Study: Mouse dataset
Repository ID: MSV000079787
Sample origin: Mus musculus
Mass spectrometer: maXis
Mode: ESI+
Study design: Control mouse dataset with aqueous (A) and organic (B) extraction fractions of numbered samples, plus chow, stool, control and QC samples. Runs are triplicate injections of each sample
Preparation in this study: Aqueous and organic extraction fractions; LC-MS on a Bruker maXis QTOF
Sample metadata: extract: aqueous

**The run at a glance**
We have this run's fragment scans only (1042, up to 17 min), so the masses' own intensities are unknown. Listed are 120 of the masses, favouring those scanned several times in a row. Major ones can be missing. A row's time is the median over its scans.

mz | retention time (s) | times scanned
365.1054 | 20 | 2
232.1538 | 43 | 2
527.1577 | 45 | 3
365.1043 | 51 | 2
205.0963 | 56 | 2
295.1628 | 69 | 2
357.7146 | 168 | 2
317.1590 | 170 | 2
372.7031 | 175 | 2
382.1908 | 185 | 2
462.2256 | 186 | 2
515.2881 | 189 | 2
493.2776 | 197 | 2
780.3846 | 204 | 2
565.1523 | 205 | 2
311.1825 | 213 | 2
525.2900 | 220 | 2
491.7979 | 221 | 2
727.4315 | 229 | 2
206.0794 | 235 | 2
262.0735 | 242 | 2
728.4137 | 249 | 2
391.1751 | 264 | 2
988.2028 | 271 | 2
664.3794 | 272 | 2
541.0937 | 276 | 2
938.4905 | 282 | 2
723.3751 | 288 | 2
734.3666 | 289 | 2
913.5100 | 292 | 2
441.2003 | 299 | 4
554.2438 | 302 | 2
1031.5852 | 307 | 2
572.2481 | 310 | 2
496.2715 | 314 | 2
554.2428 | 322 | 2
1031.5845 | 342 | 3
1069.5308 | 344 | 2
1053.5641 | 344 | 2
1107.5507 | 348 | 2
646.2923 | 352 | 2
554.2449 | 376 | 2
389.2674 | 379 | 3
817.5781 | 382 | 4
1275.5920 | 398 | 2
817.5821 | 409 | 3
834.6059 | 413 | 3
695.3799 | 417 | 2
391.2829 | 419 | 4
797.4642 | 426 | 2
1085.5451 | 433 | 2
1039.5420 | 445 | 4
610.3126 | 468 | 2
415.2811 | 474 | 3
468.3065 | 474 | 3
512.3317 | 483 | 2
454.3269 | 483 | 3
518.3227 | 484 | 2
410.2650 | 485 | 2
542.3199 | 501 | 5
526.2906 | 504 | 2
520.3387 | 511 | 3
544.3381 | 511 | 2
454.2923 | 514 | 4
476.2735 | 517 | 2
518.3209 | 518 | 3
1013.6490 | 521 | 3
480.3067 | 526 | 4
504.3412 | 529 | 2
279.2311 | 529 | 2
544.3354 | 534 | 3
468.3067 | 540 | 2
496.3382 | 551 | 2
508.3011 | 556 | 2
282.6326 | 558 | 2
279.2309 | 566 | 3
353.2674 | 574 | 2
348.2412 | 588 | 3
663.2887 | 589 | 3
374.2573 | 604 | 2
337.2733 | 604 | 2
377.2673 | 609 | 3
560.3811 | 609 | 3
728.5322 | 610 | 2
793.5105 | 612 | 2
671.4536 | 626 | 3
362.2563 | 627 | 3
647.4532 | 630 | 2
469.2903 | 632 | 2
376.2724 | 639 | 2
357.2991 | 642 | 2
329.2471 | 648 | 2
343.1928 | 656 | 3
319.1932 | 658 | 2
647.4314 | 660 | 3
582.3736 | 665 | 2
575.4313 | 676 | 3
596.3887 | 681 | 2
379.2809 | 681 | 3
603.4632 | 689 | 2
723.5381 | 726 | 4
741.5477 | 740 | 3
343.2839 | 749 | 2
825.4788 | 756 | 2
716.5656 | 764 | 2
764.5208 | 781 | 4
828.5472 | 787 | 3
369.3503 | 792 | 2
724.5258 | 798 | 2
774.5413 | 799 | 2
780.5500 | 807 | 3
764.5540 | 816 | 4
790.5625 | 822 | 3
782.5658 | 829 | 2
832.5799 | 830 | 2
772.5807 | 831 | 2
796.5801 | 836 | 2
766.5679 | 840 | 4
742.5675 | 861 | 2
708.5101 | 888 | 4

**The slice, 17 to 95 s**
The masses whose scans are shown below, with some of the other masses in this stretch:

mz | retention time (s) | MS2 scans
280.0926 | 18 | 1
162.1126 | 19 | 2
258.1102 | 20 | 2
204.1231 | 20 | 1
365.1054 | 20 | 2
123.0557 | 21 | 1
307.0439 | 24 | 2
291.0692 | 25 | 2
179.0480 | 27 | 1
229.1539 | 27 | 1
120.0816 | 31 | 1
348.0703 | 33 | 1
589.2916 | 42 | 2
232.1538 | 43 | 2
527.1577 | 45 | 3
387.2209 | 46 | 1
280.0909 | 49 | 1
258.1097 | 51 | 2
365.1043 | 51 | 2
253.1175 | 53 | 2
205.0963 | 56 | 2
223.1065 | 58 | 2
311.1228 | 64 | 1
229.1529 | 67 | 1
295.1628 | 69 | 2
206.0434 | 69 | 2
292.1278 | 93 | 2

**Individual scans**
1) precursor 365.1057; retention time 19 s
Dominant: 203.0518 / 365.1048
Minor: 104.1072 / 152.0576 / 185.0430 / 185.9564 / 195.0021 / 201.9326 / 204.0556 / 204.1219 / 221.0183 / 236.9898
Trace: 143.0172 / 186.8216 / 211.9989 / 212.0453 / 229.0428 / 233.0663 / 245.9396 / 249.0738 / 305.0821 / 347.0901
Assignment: Ion formula C12H22NaO11+; adduct and structure open. (p = 0.96). Class: Organooxygen compounds.
Fragment ions: 185.0430: C8H9O5+; 203.0518: C6H12NaO6+ (loss of C6H10O5); 233.0663: C9H13O7+; 305.0821: C10H18NaO9+ (loss of C2H4O2); 365.1048: C12H22NaO11+ precursor

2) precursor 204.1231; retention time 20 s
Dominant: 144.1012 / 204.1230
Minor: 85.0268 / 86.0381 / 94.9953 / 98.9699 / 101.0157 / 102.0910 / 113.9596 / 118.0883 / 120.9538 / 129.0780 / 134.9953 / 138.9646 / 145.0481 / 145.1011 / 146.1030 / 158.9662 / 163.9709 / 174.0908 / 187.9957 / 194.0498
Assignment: Ion formula C9H18NO4+; adduct and structure open. (p = 0.98). Class: Carboxylic acids and derivatives.
Fragment ions: 102.0910: C5H12NO+ (loss of C4H6O3); 144.1012: C7H14NO2+ (loss of C2H4O2); 145.0481: C6H9O4+ (loss of C3H9N); 204.1230: C9H18NO4+ precursor

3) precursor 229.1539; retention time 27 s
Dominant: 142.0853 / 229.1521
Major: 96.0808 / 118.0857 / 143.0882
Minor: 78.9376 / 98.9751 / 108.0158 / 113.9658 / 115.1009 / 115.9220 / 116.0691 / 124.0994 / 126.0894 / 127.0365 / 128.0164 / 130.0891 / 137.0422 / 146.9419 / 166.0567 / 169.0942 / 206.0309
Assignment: Ion formula probably C11H21N2O3+. (p = 0.56).
Fragment ions: 96.0808: C6H10N+ (loss of C5H11NO3); 116.0691: C5H10NO2+ (loss of C6H11NO); 118.0857: C5H12NO2+ (loss of C6H9NO); 142.0853: C7H12NO2+ (loss of C4H9NO); 229.1521: C11H21N2O3+ precursor

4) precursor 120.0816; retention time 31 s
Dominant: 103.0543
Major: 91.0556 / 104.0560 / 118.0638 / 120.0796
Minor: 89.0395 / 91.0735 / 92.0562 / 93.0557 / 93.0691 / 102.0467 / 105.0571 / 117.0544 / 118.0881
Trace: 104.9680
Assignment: Losses from the precursor: NH3 to 103.0543. Low-mass fragments fit 103.0543 C8H7+, 93.0691 C7H9+. No formula scored well. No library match.

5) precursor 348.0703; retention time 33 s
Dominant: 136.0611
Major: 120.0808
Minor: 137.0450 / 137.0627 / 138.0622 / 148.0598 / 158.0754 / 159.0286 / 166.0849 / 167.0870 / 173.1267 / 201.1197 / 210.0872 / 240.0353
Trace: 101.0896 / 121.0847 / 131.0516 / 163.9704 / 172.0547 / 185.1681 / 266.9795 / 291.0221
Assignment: [M+H]+ of C10H14N5O7P: adenosine 5'-monophosphate, Nc1ncnc2c1ncn2C1OC(COP(=O)(O)O)C(O)C1O, or an isomer much like it. (p = 0.93).
Fragment ions: 120.0808: C8H10N+; 148.0598: C5H10NO4+; 210.0872: C9H12N3O3+ (loss of CH3N2O4P)
Possible structures for C10H14N5O7P [M+H]+ (probability): adenosine 5'-monophosphate, Nc1ncnc2c1ncn2C1OC(COP(=O)(O)O)C(O)C1O, p=48%; 2'-Adenylic acid, Nc1ncnc2c1ncn2C1OC(CO)C(O)C1OP(=O)(O)O, p=13%; 3'-AMP, Nc1ncnc2c1ncn2C1OC(CO)C(OP(=O)(O)O)C1O, p=12%; 7-(5-O-phosphono-ribofuranosyl)-7H-purin-2-amine, N=c1nc2ncn(C3OC(COP(=O)(O)O)C(O)C3O)c2c[nH]1, p=4%; Nc1ncnc2c1ncn2C1OC(C(O)P(=O)(O)O)C(O)C1O, p=4%; none of these, p=19%

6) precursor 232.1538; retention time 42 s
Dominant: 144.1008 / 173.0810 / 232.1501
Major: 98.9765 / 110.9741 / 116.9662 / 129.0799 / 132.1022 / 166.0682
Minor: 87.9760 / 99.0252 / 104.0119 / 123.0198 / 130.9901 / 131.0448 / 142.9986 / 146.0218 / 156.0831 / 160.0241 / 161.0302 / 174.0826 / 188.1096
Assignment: Losses from the precursor: C3H9N to 173.0810. Low-mass fragments fit 132.1022 C6H14NO2+. Tentative formulas, best first: C11H22NO4+, score 0.13. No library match.

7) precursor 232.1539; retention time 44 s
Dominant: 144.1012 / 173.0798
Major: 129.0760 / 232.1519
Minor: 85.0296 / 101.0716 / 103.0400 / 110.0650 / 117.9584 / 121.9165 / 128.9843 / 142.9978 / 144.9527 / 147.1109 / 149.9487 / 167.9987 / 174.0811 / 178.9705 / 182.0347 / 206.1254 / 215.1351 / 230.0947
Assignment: Ion formula C11H22NO4+; adduct and structure open. (p = 0.93).
Fragment ions: 144.1012: C7H14NO2+ (loss of C4H8O2); 173.0798: C8H13O4+ (loss of C3H9N); 232.1519: C11H22NO4+ precursor

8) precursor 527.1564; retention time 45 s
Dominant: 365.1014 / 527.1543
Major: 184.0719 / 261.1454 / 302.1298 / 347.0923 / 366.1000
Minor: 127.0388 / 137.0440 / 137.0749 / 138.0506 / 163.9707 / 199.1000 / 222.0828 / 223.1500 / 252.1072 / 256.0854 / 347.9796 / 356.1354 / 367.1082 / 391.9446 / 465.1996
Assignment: Losses from the precursor: C6H12O6 to 347.0923. No formula scored well. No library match.

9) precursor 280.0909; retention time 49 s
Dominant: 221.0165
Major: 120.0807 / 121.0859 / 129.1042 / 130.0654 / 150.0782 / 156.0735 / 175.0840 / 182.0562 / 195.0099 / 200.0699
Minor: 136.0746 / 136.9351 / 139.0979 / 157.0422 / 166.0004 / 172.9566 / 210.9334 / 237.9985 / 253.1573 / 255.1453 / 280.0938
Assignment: Ion formula probably C8H20NNaO6P+. This ion alone may not settle the call.

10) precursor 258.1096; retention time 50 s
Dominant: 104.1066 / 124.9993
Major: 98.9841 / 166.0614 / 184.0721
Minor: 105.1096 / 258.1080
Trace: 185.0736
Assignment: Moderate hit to Glycero-3-phosphocholine, OC(CO)COP(=O)([O-])OCC[N+](C)(C)C; C8H20NO6P as [M+H]+. The formula is firmer than the structure.
Fragment ions: 98.9841: H4O4P+ (loss of C8H17NO2); 104.1066: C5H14NO+ (loss of C3H7O5P); 124.9993: C2H6O4P+ (loss of C6H15NO2); 166.0614: C5H13NO3P+ (loss of C3H8O3); 184.0721: C5H15NO4P+ (loss of C3H6O2); 258.1080: C8H21NO6P+ precursor

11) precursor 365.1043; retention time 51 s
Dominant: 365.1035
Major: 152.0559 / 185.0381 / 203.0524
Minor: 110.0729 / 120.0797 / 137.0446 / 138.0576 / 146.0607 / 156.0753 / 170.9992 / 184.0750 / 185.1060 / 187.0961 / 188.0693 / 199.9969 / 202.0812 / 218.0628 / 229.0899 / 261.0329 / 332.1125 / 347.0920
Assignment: Losses from the precursor: H2O to 347.0920, C6H10O5 to 203.0524. No formula scored well. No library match.

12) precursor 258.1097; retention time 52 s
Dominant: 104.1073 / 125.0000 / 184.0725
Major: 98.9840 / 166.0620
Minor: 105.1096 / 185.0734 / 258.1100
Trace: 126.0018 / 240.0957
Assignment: C8H20NO6P, [M+H]+: Glycero-3-phosphocholine or an isomer (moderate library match). C[N+](C)(C)CCOP(=O)([O-])OCC(O)CO.
Fragment ions: 98.9840: H4O4P+ (loss of C8H17NO2); 104.1073: C5H14NO+ (loss of C3H7O5P); 125.0000: C2H6O4P+ (loss of C6H15NO2); 166.0620: C5H13NO3P+ (loss of C3H8O3); 184.0725: C5H15NO4P+ (loss of C3H6O2); 258.1100: C8H21NO6P+ precursor

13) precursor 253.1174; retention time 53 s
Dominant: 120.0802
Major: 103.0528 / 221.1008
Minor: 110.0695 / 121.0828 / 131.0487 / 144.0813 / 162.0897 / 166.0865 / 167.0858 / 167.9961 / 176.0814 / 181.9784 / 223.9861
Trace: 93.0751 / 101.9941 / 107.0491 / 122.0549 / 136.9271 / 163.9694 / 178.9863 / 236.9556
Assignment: C12H17N2O4+; most likely C12H16N2O4 as [M+H]+. No structure assigned. (p = 0.89). Class: Carboxylic acids and derivatives.
Fragment ions: 103.0528: C8H7+ (loss of C4H10N2O4); 120.0802: C8H10N+ (loss of C4H7NO4); 131.0487: C9H7O+ (loss of C3H10N2O3); 144.0813: C10H10N+ (loss of C2H7NO4); 162.0897: C10H12NO+ (loss of C2H5NO3); 166.0865: C9H12NO2+ (loss of C3H5NO2); 176.0814: C11H12O2+•

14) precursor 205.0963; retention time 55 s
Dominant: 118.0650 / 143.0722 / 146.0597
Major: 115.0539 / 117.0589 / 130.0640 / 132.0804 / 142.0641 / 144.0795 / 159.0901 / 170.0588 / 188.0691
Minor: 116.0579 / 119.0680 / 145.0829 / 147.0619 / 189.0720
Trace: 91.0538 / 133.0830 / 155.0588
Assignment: Neutral formula C11H12N2O2 ([M+H]+); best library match Tryptophan, SMILES NC(Cc1c[nH]c2ccccc12)C(=O)O. Isomers are not excluded. Compound class: Indoles and derivatives.
Fragment ions: 91.0538: C7H7+ (loss of C4H6N2O2); 115.0539: C9H7+ (loss of C2H6N2O2); 118.0650: C8H8N+ (*c1c[nH]c2ccccc12); 130.0640: C9H8N+ indolylmethyl (quinolinium); 132.0804: C9H10N+ (*Cc1c[nH]c2ccccc12); 142.0641: C10H8N+ (loss of CH5NO2); 143.0722: C10H9N+•; 144.0795: C10H10N+ (loss of CH3NO2); 146.0597: C9H8NO+ (loss of C2H5NO); 159.0901: C10H11N2+ tryptophan immonium; 170.0588: C11H8NO+ (loss of H2O + NH3); 188.0691: C11H10NO2+ (loss of NH3)

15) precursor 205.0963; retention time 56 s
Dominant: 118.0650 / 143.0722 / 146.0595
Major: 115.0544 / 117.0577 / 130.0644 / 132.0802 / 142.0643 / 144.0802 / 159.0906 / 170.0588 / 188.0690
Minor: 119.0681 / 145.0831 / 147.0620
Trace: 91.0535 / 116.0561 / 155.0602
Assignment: C11H12N2O2, seen as [M+H]+. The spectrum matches Tryptophan, c1(CC(N)C(=O)O)c[nH]c2ccccc12 (MSI level 2). Compound class: Organoheterocyclic compounds > Indoles and derivatives.
Fragment ions: 91.0535: C7H7+ (loss of C4H6N2O2); 115.0544: C9H7+ (loss of C2H6N2O2); 117.0577: C8H7N+•; 118.0650: C8H8N+ (*c1c[nH]c2ccccc12); 130.0644: C9H8N+ indolylmethyl (quinolinium); 132.0802: C9H10N+ (*Cc1c[nH]c2ccccc12); 142.0643: C10H8N+ (loss of CH5NO2); 143.0722: C10H9N+•; 144.0802: C10H10N+ (loss of CH3NO2); 146.0595: C9H8NO+ (loss of C2H5NO); 159.0906: C10H11N2+ tryptophan immonium; 170.0588: C11H8NO+ (loss of H2O + NH3); 188.0690: C11H10NO2+ (loss of NH3)

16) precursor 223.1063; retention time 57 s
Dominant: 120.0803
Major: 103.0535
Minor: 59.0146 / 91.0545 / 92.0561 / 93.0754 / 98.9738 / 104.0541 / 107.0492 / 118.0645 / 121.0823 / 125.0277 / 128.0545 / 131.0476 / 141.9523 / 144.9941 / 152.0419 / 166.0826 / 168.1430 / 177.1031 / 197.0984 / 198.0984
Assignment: C11H15N2O3+; most likely C11H14N2O3 as [M+H]+. No structure assigned. (p = 0.90). Class: Carboxylic acids and derivatives.
Fragment ions: 91.0545: C7H7+ (loss of C4H8N2O3); 103.0535: C8H7+ (loss of C3H8N2O3); 107.0492: C7H7O+ (loss of C4H8N2O2); 118.0645: C8H8N+ (loss of C3H7NO3); 120.0803: C8H10N+ (loss of C3H5NO3); 131.0476: C9H7O+ (loss of C2H8N2O2)
Possible structures for C11H14N2O3 [M+H]+ (probability): Glycyl-phenylalanine, NCC(=O)NC(Cc1ccccc1)C(=O)O, p=38%; 2-(methylcarbamoylamino)-3-phenylpropanoic acid, CNC(=O)NC(Cc1ccccc1)C(=O)O, p=3%; none of these, p=59%

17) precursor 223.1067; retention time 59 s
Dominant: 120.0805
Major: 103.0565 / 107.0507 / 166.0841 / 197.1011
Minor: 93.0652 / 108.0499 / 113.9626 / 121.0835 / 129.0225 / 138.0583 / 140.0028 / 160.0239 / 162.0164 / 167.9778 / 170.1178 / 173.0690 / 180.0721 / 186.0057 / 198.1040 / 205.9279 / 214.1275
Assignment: C11H15N2O3+; most likely C11H14N2O3 as [M+H]+. No structure assigned. (p = 0.90). Class: Carboxylic acids and derivatives.
Fragment ions: 93.0652: C2H9N2O2+ (loss of C9H6O); 120.0805: C8H10N+ (loss of C3H5NO3)
Possible structures for C11H14N2O3 [M+H]+ (probability): Glycyl-phenylalanine, NCC(=O)NC(Cc1ccccc1)C(=O)O, p=28%; none of these, p=72%

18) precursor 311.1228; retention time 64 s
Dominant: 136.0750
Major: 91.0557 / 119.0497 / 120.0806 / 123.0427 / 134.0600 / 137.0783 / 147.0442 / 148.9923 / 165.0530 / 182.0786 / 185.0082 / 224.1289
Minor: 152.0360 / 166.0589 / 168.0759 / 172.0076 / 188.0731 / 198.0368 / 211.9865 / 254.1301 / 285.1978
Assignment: Likely Glutamyltyrosine, NC(CCC(=O)NC(Cc1ccc(O)cc1)C(=O)O)C(=O)O or a close isomer (C14H18N2O6, [M+H]+). (p = 0.78). Class: Carboxylic acids and derivatives.
Fragment ions: 119.0497: C8H7O+ (loss of C6H12N2O5); 120.0806: C8H10N+ (loss of C6H9NO6); 123.0427: C7H7O2+ (loss of C7H12N2O4); 134.0600: C8H8NO+ (loss of C6H11NO5); 136.0750: C8H10NO+ (loss of C6H9NO5); 147.0442: C9H7O2+ (loss of C5H12N2O4); 165.0530: C9H9O3+ (loss of C5H10N2O3); 185.0082: C7H5O6+ (loss of C7H14N2); 224.1289: C12H18NO3+ (loss of C2HNO3)
Possible structures for C14H18N2O6 [M+H]+ (probability): Glutamyltyrosine, NC(CCC(=O)NC(Cc1ccc(O)cc1)C(=O)O)C(=O)O, p=26%; alpha-Glutamyl-Tyrosine, NC(CCC(=O)O)C(=O)NC(Cc1ccc(O)cc1)C(=O)O, p=5%; CC(=O)NC(CO)C(=O)NC(Cc1ccc(O)cc1)C(=O)O (in silico), p=3%; none of these, p=66%

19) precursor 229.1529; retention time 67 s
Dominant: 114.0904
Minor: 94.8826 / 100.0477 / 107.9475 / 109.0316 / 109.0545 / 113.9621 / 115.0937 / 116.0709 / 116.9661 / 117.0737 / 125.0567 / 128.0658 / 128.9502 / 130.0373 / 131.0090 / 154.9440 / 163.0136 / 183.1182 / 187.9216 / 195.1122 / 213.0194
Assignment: Ion formula probably C11H21N2O3+. The call may need more than this one scan. (p = 0.66).
Fragment ions: 114.0904: C6H12NO+ (loss of C5H9NO2); 116.0709: C5H10NO2+ (loss of C6H11NO); 195.1122: C10H15N2O2+

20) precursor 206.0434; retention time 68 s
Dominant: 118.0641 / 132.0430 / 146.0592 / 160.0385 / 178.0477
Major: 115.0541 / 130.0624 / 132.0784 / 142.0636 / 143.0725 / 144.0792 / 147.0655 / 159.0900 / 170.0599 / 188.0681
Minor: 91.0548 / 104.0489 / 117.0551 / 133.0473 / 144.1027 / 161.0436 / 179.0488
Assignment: C10H8NO4+; most likely C10H7NO4 as [M+H]+. No structure assigned. (p = 0.98).
Fragment ions: 91.0548: C7H7+ (loss of C3HNO4); 104.0489: C7H6N+ (loss of C3H2O4); 115.0541: C9H7+ (loss of CHNO4); 118.0641: C8H8N+ (loss of C2O4); 132.0430: C8H6NO+ (loss of C2H2O3); 160.0385: C9H6NO2+ (loss of CH2O2)
Possible structures for C10H7NO4 [M+H]+ (probability): xanthurenic acid, O=C(O)c1cc(O)c2cccc(O)c2n1, p=23%; 3-hydroxykynurenic acid, O=C(O)c1[nH]c2ccccc2c(=O)c1O, p=3%; none of these, p=74%

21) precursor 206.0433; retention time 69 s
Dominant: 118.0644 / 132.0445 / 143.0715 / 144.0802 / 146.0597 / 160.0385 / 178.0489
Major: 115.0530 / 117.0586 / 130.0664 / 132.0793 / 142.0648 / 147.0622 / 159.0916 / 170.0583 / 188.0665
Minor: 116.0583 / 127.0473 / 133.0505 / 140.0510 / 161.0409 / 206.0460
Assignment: C10H8NO4+; most likely C10H7NO4 as [M+H]+. No structure assigned. (p = 0.92). Class: Quinolines and derivatives.
Fragment ions: 115.0530: C9H7+ (loss of CHNO4); 118.0644: C8H8N+ (loss of C2O4); 132.0445: C8H6NO+ (loss of C2H2O3); 160.0385: C9H6NO2+ (loss of CH2O2); 178.0489: C9H8NO3+ (loss of CO); 206.0460: C10H8NO4+ precursor
Possible structures for C10H7NO4 [M+H]+ (probability): xanthurenic acid, O=C(O)c1cc(O)c2cccc(O)c2n1, p=25%; 6-hydroxykynurenic acid, O=C(O)c1cc(=O)c2cc(O)ccc2[nH]1, p=4%; none of these, p=71%

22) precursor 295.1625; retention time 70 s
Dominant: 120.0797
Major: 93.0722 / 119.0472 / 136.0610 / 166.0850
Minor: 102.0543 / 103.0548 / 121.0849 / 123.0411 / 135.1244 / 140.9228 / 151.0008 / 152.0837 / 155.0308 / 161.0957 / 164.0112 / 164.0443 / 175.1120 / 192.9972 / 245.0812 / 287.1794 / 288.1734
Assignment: Low-mass fragments fit 102.0543 C4H8NO2+. No formula scored well. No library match.

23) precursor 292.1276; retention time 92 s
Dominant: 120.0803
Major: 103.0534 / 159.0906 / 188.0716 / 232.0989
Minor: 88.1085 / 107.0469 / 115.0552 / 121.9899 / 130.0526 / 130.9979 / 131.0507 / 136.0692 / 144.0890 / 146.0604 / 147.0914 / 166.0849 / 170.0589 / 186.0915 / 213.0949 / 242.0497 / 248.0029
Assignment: Ion formula probably C14H18N3O4+. A better scan would help confirm this. (p = 0.73).
Fragment ions: 103.0534: C8H7+ (loss of C6H11N3O4); 120.0803: C8H10N+ (loss of C6H8N2O4); 146.0604: C9H8NO+ (loss of C5H10N2O3); 147.0914: C9H11N2+ (loss of C5H7NO4); 159.0906: C10H11N2+ (loss of C4H7NO4); 166.0849: C9H12NO2+ (loss of C5H6N2O2); 170.0589: C11H8NO+ (loss of C3H10N2O3); 186.0915: C12H12NO+ (loss of C2H6N2O3)
Possible structures for C14H17N3O4 [M+H]+ (probability): NC(CO)C(=O)NC(Cc1c[nH]c2ccccc12)C(=O)O, p=41%; none of these, p=59%

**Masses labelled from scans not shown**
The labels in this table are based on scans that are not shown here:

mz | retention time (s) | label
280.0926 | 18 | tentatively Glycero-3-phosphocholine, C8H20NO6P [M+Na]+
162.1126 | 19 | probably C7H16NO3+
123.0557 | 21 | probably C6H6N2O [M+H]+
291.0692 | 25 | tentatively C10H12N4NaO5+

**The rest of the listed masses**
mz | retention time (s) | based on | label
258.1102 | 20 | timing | probably [M+H]+ of the molecule that gives 280.0926 (tentatively Glycero-3-phosphocholine)
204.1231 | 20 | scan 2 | C9H18NO4+
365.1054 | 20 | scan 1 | C12H22NaO11+
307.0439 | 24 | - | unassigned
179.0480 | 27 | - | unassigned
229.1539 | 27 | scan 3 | tentatively C11H21N2O3+
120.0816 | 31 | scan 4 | unassigned
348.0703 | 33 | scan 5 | adenosine 5'-monophosphate or an isomer, C10H14N5O7P [M+H]+
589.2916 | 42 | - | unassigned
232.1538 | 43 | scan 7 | C11H22NO4+
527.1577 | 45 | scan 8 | unassigned
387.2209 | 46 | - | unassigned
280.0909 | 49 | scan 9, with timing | probably [M+Na]+ of the molecule that gives 258.1097 (tentatively Glycero-3-phosphocholine or an isomer)
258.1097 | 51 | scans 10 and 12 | tentatively Glycero-3-phosphocholine or an isomer, C8H20NO6P [M+H]+
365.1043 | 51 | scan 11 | unassigned
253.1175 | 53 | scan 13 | probably C12H16N2O4 [M+H]+
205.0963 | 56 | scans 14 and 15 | putatively Tryptophan, C11H12N2O2 [M+H]+
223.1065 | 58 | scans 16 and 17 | probably C11H14N2O3 [M+H]+
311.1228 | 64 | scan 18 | likely Glutamyltyrosine or an isomer, C14H18N2O6 [M+H]+
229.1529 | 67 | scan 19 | tentatively C11H21N2O3+
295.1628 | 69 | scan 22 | unassigned
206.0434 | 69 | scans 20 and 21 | probably C10H7NO4 [M+H]+
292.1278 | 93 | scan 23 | tentatively C14H18N3O4+

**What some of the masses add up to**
- At 18 s, 2 masses probably come from one molecule, tentatively Glycero-3-phosphocholine (C8H20NO6P): 280.0926 [M+Na]+ and 258.1102 [M+H]+.
- At 51 s, 2 masses probably come from one molecule, tentatively Glycero-3-phosphocholine or an isomer (C8H20NO6P): 258.1097 [M+H]+ and 280.0909 [M+Na]+.